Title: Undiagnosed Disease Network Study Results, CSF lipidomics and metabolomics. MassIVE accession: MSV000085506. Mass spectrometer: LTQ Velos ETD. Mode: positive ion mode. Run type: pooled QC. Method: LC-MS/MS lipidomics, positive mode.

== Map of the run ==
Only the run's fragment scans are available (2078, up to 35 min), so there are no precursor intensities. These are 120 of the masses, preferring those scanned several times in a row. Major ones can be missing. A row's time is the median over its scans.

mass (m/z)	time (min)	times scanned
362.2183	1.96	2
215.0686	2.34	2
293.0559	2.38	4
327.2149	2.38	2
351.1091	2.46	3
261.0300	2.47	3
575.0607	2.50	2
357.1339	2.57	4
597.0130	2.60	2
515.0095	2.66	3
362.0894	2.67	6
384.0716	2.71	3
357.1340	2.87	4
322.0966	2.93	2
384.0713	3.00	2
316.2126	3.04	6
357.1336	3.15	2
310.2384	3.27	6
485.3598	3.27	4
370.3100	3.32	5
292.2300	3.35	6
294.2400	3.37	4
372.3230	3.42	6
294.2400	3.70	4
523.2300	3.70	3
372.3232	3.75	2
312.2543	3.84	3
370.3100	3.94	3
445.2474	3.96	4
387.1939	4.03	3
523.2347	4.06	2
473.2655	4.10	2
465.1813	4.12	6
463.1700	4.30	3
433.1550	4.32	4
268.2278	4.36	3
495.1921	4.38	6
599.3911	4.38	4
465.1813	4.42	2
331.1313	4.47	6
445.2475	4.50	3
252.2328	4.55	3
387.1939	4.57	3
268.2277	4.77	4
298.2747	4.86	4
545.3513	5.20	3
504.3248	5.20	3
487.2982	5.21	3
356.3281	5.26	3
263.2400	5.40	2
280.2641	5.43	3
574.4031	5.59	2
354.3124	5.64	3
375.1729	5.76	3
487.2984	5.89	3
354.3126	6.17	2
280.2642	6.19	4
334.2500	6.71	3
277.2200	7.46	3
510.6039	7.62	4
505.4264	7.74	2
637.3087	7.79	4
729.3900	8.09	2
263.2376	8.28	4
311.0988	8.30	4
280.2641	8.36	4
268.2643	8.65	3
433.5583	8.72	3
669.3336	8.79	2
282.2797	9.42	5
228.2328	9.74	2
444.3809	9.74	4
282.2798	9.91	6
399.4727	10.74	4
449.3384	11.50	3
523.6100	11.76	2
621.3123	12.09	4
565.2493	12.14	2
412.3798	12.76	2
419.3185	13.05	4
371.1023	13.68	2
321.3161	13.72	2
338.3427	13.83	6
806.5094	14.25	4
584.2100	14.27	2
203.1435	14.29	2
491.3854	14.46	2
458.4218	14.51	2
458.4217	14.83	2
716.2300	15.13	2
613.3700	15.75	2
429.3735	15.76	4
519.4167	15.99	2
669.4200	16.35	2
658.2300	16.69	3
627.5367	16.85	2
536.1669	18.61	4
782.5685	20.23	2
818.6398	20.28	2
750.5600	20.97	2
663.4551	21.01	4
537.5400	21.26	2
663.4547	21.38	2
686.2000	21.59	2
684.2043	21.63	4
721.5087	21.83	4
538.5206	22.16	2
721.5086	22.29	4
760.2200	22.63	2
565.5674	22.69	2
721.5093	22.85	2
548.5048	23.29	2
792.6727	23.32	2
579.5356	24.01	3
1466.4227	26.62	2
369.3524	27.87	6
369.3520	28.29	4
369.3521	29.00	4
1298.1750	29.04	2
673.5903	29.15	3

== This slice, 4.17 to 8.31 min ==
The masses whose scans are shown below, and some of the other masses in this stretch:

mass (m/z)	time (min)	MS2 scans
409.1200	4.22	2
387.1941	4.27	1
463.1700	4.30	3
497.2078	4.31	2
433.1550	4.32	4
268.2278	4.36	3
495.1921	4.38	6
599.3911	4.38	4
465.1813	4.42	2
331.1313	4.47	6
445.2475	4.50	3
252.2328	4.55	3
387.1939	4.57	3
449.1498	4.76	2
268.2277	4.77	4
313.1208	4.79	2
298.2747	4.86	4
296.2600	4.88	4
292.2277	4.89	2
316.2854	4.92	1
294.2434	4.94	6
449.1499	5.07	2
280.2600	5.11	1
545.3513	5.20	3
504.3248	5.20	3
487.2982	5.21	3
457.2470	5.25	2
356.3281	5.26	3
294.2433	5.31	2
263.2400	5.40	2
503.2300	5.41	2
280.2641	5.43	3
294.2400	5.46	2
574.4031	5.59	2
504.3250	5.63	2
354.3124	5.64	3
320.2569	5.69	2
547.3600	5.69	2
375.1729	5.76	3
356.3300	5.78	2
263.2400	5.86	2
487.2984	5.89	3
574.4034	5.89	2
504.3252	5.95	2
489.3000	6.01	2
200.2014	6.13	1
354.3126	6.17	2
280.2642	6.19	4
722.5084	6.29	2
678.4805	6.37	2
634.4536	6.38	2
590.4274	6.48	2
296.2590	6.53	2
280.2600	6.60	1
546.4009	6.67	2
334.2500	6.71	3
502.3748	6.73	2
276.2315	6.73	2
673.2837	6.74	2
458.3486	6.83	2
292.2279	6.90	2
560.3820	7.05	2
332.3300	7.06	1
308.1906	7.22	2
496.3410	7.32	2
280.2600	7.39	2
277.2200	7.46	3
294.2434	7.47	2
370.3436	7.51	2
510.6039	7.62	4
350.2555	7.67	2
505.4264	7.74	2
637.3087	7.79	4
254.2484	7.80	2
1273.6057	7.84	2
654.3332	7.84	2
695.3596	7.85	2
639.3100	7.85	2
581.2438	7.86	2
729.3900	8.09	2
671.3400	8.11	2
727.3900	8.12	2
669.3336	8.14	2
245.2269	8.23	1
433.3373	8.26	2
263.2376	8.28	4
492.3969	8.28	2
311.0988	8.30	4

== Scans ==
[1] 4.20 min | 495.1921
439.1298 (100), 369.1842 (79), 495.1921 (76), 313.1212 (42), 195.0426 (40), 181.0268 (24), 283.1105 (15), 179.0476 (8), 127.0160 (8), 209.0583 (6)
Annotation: Precursor loses C4H8 to 439.1298. Candidate ion formulas, none certain: C21H37O9P2+ 0.25.

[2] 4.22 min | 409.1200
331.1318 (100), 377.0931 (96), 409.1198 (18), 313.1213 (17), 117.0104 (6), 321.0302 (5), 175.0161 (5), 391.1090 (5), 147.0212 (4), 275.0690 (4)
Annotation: Reads as metal adduct ion.

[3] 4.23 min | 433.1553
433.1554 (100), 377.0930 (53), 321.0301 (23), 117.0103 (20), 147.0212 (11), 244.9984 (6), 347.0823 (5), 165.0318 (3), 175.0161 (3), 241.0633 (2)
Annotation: Best ion formula, uncertain: C19H31O7P2+.
Peak assignments:
  147.0212: C5H8O3P+
  165.0318: C5H10O4P+
  175.0161: C6H8O4P+
  244.9984: C5H11O7P2+
  321.0301: C11H15O7P2+
  347.0823: C14H21O6P2+ (C5H10O lost)
  377.0930: C15H23O7P2+ (C4H8 lost)
  433.1554: C19H31O7P2+ (precursor)
Candidates for C19H30O7P2 [M+H]+, with the chance of each:
  CC(C)(C)c1ccc(OP2(=O)OCC3(COP(=O)(O)C3)CO2)c(C(C)(C)C)c1 (in silico) (16%)
  none of these (84%)

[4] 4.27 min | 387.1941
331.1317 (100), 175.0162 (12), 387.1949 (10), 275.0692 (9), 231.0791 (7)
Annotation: Precursor loses C4H8 to 331.1317. Candidate ion formulas, none certain: C19H32O6P+ 0.33. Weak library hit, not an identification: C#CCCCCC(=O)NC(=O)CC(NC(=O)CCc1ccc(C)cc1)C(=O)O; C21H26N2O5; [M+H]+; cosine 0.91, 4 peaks.

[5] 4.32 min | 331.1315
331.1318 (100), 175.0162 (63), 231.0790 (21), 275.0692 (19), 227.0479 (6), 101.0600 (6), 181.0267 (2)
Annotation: Best ion formula, uncertain: C15H24O6P+.
Peak assignments:
  101.0600: C5H9O2+
  175.0162: C6H8O4P+
  227.0479: C10H12O4P+
  231.0790: C10H16O4P+
  275.0692: C11H16O6P+ (C4H8 lost)
  331.1318: C15H24O6P+ (precursor)
Candidates for C15H23O6P [M+H]+, with the chance of each:
  CCCCOP(=O)(OCC1(CO)COC1)Oc1ccccc1 (in silico) (15%)
  none of these (85%)

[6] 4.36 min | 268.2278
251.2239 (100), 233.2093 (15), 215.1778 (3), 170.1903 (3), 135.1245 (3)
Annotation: Best ion formula, uncertain: C16H30NO2+.

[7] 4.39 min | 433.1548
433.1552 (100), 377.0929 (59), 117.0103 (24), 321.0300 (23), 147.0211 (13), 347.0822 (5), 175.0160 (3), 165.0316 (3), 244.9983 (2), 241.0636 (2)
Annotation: Best ion formula, uncertain: C19H31O7P2+.
Peak assignments:
  147.0211: C5H8O3P+
  165.0316: C5H10O4P+
  175.0160: C6H8O4P+
  244.9983: C5H11O7P2+
  321.0300: C11H15O7P2+
  347.0822: C14H21O6P2+ (C5H10O lost)
  377.0929: C15H23O7P2+ (C4H8 lost)
  433.1552: C19H31O7P2+ (precursor)
Candidates for C19H30O7P2 [M+H]+, with the chance of each:
  CC(C)(C)c1ccc(OP2(=O)OCC3(COP(=O)(O)C3)CO2)c(C(C)(C)C)c1 (in silico) (16%)
  none of these (84%)

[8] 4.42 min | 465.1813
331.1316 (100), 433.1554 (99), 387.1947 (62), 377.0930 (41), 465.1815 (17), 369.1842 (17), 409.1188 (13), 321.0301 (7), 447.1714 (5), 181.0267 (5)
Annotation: Precursor loses CH4O to 433.1554, C4H8 to 409.1188.

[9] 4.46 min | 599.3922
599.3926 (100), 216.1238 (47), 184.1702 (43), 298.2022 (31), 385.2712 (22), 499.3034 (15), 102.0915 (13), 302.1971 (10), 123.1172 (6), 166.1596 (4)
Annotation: By mass alone: 166.1596 C11H20N+, 123.1172 C9H15+.

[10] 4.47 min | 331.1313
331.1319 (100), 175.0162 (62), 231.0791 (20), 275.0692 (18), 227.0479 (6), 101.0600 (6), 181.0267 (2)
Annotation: Best ion formula, uncertain: C15H24O6P+.
Peak assignments:
  101.0600: C5H9O2+
  175.0162: C6H8O4P+
  227.0479: C10H12O4P+
  231.0791: C10H16O4P+
  275.0692: C11H16O6P+ (C4H8 lost)
  331.1319: C15H24O6P+ (precursor)
Candidates for C15H23O6P [M+H]+, with the chance of each:
  CCCCOP(=O)(OCC1(CO)COC1)Oc1ccccc1 (in silico) (15%)
  none of these (85%)

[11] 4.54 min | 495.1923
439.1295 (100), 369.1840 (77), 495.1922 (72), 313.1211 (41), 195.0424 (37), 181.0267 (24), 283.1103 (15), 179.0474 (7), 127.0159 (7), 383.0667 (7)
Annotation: Precursor loses C4H8 to 439.1295. Candidate ion formulas, none certain: C21H37O9P2+ 0.22.

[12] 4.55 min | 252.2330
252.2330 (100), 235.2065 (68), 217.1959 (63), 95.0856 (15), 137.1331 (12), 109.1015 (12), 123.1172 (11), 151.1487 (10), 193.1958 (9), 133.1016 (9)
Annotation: Ion C16H30NO+, likely [M+H]+ of C16H29NO; structure open.
Peak assignments:
  95.0856: C7H11+
  109.1015: C8H13+
  123.1172: C9H15+
  133.1016: C10H13+
  137.1331: C10H17+
  151.1487: C11H19+
  193.1958: C14H25+ (C2H5NO lost)
  217.1959: C16H25+ (H2O + NH3 lost)
  235.2065: C16H27O+ (NH3 lost)
  252.2330: C16H30NO+ (precursor)

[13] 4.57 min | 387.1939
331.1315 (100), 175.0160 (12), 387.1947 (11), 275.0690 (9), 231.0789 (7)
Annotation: Best ion formula, uncertain: C22H23N6O+. Another ion of the same compound would help confirm this.
Peak assignments:
  331.1315: C18H15N6O+ (C4H8 lost)
  387.1947: C22H23N6O+ (precursor)

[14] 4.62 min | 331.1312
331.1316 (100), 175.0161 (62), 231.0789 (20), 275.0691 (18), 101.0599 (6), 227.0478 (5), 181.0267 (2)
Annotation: Best ion formula, uncertain: C15H24O6P+.
Peak assignments:
  101.0599: C5H9O2+
  175.0161: C6H8O4P+
  227.0478: C10H12O4P+
  231.0789: C10H16O4P+
  275.0691: C11H16O6P+ (C4H8 lost)
  331.1316: C15H24O6P+ (precursor)
Candidates for C15H23O6P [M+H]+, with the chance of each:
  CCCCOP(=O)(OCC1(CO)COC1)Oc1ccccc1 (in silico) (15%)
  none of these (85%)

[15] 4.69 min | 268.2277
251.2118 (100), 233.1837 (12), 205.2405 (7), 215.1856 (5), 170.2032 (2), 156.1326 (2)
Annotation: The ion is C16H30NO2+. This scan alone may not settle the call. Much of the strong signal is not assigned to this ion.

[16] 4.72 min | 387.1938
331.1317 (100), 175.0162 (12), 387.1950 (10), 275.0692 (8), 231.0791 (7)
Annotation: Precursor loses C4H8 to 331.1317. Candidate ion formulas, none certain: C19H32O6P+ 0.40. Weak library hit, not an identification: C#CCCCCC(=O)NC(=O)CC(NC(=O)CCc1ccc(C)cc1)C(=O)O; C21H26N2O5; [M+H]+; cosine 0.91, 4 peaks.

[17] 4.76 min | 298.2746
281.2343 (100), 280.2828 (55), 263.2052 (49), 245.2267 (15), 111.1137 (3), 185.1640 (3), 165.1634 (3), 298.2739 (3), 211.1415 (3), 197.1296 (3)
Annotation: Best ion formula, uncertain: C18H36NO2+.

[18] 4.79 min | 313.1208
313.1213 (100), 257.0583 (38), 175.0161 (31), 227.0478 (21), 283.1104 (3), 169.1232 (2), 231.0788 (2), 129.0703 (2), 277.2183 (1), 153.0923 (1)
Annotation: Precursor loses C4H8 to 257.0583. Candidate ion formulas, none certain: C15H22O5P+ 0.46; C20H18NaO2+ 0.09; C16H22ClO4+ 0.08.

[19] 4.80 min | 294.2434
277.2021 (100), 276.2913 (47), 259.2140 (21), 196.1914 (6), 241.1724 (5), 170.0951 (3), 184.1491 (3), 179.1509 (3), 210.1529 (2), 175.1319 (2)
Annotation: Best ion formula, uncertain: C18H32NO2+.

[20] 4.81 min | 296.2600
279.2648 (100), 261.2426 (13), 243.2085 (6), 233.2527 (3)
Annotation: The ion is C18H34NO2+. This scan alone may not settle the call. Much of the strong signal is not assigned to this ion.

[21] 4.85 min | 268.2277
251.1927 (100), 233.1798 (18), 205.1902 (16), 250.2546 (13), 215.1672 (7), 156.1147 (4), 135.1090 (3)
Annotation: The ion is C16H30NO2+. This scan alone may not settle the call. Much of the strong signal is not assigned to this ion.

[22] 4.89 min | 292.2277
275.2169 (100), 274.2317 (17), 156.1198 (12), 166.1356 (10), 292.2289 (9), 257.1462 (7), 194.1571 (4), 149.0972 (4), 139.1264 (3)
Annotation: Best ion formula, uncertain: C18H30NO2+. Much of the strong signal is not assigned to this ion.

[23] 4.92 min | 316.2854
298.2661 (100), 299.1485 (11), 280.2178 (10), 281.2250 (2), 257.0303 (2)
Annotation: Best ion formula, uncertain: C18H38NO3+. Much of the strong signal is not assigned to this ion.

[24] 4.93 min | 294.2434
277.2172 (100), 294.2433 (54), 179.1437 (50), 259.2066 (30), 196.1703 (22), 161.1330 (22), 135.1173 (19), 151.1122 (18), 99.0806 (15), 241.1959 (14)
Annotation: A weak lead: FA 18:3;O amide, C18H31NO2, [M+H]+.
Peak assignments:
  99.0806: C6H11O+
  135.1173: C10H15+
  151.1122: C10H15O+
  161.1330: C12H17+
  179.1437: C12H19O+
  196.1703: C12H22NO+ (C6H10O lost)
  241.1959: C18H25+ (2 H2O + NH3 lost)
  259.2066: C18H27O+ (H2O + NH3 lost)
  277.2172: C18H29O2+ (NH3 lost)
  294.2433: C18H32NO2+ (precursor)

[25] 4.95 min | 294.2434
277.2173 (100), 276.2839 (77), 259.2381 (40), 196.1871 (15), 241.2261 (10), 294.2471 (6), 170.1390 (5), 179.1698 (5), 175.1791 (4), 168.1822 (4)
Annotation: Best ion formula, uncertain: C18H32NO2+. This scan alone may not settle the call. Much of the strong signal is not assigned to this ion.

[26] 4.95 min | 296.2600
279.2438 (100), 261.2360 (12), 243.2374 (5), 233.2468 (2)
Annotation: The ion is C18H34NO2+. This scan alone may not settle the call. Much of the strong signal is not assigned to this ion.

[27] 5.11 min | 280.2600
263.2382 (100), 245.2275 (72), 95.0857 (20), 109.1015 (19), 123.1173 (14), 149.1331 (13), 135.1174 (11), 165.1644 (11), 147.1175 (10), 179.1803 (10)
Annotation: Not annotated.

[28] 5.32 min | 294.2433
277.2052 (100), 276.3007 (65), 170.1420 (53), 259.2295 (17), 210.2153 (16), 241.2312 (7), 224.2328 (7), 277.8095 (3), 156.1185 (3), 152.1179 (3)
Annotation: The ion is C18H32NO2+. Much of the strong signal is not assigned to this ion.

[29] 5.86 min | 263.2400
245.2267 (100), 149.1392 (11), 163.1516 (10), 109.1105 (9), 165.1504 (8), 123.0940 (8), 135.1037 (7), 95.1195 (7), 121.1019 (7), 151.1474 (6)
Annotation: Unknown.

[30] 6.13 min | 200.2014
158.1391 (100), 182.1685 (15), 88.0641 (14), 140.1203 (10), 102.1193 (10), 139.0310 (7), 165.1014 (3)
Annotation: Best ion formula, uncertain: C12H26NO+. Much of the strong signal is not assigned to this ion.

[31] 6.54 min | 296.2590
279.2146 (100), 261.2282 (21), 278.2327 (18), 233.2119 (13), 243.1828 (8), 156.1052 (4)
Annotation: The ion is C18H34NO2+. This scan alone may not settle the call. Much of the strong signal is not assigned to this ion.

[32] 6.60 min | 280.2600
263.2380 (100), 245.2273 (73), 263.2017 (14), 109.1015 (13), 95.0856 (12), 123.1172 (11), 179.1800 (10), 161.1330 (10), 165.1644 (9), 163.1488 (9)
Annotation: Unknown.

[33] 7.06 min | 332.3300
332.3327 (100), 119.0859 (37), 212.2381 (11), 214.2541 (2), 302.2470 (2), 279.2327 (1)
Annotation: Likely dodecyl-[(4-ethylphenyl)methyl]-dimethylazanium, CCCCCCCCCCCC[N+](C)(C)Cc1ccc(CC)cc1 or a close isomer (C23H42N, [M]+).
Peak assignments:
  119.0859: C9H11+
  212.2381: C14H30N+
  214.2541: C14H32N+
  332.3327: C23H42N+ (precursor)

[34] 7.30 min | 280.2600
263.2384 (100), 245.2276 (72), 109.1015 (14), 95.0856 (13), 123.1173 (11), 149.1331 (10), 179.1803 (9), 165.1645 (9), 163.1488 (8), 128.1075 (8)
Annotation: Not annotated.

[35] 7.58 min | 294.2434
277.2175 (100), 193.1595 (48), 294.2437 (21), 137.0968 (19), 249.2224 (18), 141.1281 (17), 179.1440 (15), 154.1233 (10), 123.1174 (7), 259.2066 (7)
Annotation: Best ion formula, uncertain: C18H32NO2+.
Peak assignments:
  123.1174: C9H15+
  137.0968: C9H13O+
  141.1281: C9H17O+
  154.1233: C9H16NO+
  179.1440: C12H19O+
  193.1595: C13H21O+
  249.2224: C17H29O+ (CH3NO lost)
  259.2066: C18H27O+ (H2O + NH3 lost)
  277.2175: C18H29O2+ (NH3 lost)
  294.2437: C18H32NO2+ (precursor)

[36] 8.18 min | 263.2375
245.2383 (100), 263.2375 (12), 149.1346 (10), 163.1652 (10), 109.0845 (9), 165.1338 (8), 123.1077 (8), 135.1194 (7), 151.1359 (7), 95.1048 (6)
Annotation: The ion is C18H31O+. This scan alone may not settle the call. Much of the strong signal is not assigned to this ion.

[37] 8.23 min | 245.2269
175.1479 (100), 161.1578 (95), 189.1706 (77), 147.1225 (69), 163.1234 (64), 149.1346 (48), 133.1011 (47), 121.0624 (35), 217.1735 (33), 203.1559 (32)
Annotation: Best ion formula, uncertain: C18H29+. Possibly formed in the source. Much of the strong signal is not assigned to this ion.

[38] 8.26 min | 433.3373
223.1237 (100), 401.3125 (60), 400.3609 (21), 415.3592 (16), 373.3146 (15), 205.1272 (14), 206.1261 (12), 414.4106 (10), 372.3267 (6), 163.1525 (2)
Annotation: Precursor loses CH4O to 401.3125, C2H4O2 to 373.3146.

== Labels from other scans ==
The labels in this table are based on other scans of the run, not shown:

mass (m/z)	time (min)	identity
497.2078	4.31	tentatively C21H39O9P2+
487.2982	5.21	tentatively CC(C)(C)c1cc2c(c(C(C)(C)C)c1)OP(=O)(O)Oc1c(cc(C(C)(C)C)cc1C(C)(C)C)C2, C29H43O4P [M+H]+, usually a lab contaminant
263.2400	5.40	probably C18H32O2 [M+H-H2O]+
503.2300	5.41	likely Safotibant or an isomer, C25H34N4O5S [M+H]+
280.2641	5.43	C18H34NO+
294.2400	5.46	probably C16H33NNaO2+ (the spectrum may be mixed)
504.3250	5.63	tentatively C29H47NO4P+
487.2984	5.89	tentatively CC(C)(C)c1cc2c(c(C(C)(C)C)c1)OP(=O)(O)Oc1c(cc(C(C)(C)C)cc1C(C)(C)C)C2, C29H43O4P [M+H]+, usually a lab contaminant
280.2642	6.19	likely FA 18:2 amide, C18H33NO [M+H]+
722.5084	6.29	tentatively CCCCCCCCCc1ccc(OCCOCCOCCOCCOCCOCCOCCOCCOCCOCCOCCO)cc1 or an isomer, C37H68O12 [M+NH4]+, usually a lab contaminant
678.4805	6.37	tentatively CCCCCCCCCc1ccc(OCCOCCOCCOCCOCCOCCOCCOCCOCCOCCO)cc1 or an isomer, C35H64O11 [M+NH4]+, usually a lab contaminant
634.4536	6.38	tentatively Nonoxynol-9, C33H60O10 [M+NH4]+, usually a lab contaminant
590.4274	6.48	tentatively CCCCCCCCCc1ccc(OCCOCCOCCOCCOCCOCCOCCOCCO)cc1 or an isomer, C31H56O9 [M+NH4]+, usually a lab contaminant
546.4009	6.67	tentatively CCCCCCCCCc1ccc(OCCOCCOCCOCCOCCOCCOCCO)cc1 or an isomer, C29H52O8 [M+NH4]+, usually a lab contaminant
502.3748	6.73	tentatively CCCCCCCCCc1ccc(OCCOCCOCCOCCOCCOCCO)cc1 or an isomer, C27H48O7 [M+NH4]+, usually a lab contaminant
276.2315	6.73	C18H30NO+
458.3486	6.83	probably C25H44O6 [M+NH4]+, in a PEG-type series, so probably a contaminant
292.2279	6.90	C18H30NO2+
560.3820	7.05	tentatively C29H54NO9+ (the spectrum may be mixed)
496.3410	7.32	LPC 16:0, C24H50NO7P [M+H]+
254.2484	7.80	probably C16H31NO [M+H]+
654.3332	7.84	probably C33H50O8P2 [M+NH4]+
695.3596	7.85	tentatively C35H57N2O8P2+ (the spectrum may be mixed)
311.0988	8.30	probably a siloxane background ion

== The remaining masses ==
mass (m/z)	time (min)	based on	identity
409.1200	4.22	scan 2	probably a metal adduct ion
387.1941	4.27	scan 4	unknown
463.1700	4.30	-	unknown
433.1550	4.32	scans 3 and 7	tentatively C19H31O7P2+
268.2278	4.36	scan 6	tentatively C16H30NO2+
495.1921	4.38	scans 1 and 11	unknown
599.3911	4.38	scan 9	unknown
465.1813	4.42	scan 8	unknown
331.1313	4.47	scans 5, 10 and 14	tentatively C15H24O6P+
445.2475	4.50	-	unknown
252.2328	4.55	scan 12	probably C16H29NO [M+H]+
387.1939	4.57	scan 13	tentatively C22H23N6O+
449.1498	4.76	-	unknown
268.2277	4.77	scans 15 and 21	probably C16H30NO2+ (the spectrum may be mixed)
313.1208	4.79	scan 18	unknown
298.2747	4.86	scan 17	tentatively C18H36NO2+
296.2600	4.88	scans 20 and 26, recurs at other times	probably C18H34NO2+ (the spectrum may be mixed) (perhaps background, or a peak's tail)
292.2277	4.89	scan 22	tentatively C18H30NO2+ (the spectrum may be mixed)
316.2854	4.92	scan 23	tentatively C18H38NO3+ (the spectrum may be mixed)
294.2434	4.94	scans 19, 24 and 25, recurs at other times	tentatively FA 18:3;O amide, C18H31NO2 [M+H]+ (perhaps background, or a peak's tail)
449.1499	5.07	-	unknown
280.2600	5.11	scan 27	unknown
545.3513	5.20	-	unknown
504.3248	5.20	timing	probably [M+NH4]+ of the molecule that gives 487.2982 (C29H43O4P), usually a lab contaminant
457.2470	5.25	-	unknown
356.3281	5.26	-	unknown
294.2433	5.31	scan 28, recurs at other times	probably C18H32NO2+ (the spectrum may be mixed) (perhaps background, or a peak's tail)
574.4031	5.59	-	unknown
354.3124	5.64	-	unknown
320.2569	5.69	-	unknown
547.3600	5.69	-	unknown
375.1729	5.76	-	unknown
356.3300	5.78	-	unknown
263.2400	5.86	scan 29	unknown
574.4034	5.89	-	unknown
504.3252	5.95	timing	probably [M+NH4]+ of the molecule that gives 487.2984 (C29H43O4P), usually a lab contaminant
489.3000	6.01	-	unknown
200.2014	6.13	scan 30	tentatively C12H26NO+ (the spectrum may be mixed)
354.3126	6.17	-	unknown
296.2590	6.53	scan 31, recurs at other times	probably C18H34NO2+ (the spectrum may be mixed) (perhaps background, or a peak's tail)
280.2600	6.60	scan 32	unknown
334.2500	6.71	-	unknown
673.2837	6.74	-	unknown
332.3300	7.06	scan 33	likely dodecyl-[(4-ethylphenyl)methyl]-dimethylazanium or an isomer, C23H42N [M]+, usually a lab contaminant
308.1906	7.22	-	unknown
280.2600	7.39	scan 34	unknown
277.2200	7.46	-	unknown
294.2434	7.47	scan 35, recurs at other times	tentatively C18H32NO2+ (perhaps background, or a peak's tail)
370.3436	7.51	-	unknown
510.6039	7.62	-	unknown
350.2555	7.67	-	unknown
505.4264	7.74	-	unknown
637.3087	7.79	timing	probably [M+H]+ of the molecule that gives 654.3332 (C33H50O8P2)
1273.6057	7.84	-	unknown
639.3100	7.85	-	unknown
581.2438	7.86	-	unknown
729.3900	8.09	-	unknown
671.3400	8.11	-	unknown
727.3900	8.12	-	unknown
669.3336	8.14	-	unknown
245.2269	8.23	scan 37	tentatively C18H29+ (the spectrum may be mixed)
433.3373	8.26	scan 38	unknown
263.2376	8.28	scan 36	probably C18H31O+ (the spectrum may be mixed)
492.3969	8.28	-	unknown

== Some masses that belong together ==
- At 5.21 min, 2 masses probably come from one molecule, tentatively CC(C)(C)c1cc2c(c(C(C)(C)C)c1)OP(=O)(O)Oc1c(cc(C(C)(C)C)cc1C(C)(C)C)C2 (C29H43O4P), usually a lab contaminant: 487.2982 [M+H]+ and 504.3248 [M+NH4]+.
- At 5.89 min, 2 masses probably come from one molecule, tentatively CC(C)(C)c1cc2c(c(C(C)(C)C)c1)OP(=O)(O)Oc1c(cc(C(C)(C)C)cc1C(C)(C)C)C2 (C29H43O4P), usually a lab contaminant: 487.2984 [M+H]+ and 504.3252 [M+NH4]+.
- At 7.84 min, 2 masses probably come from one molecule, C33H50O8P2: 654.3332 [M+NH4]+ and 637.3087 [M+H]+.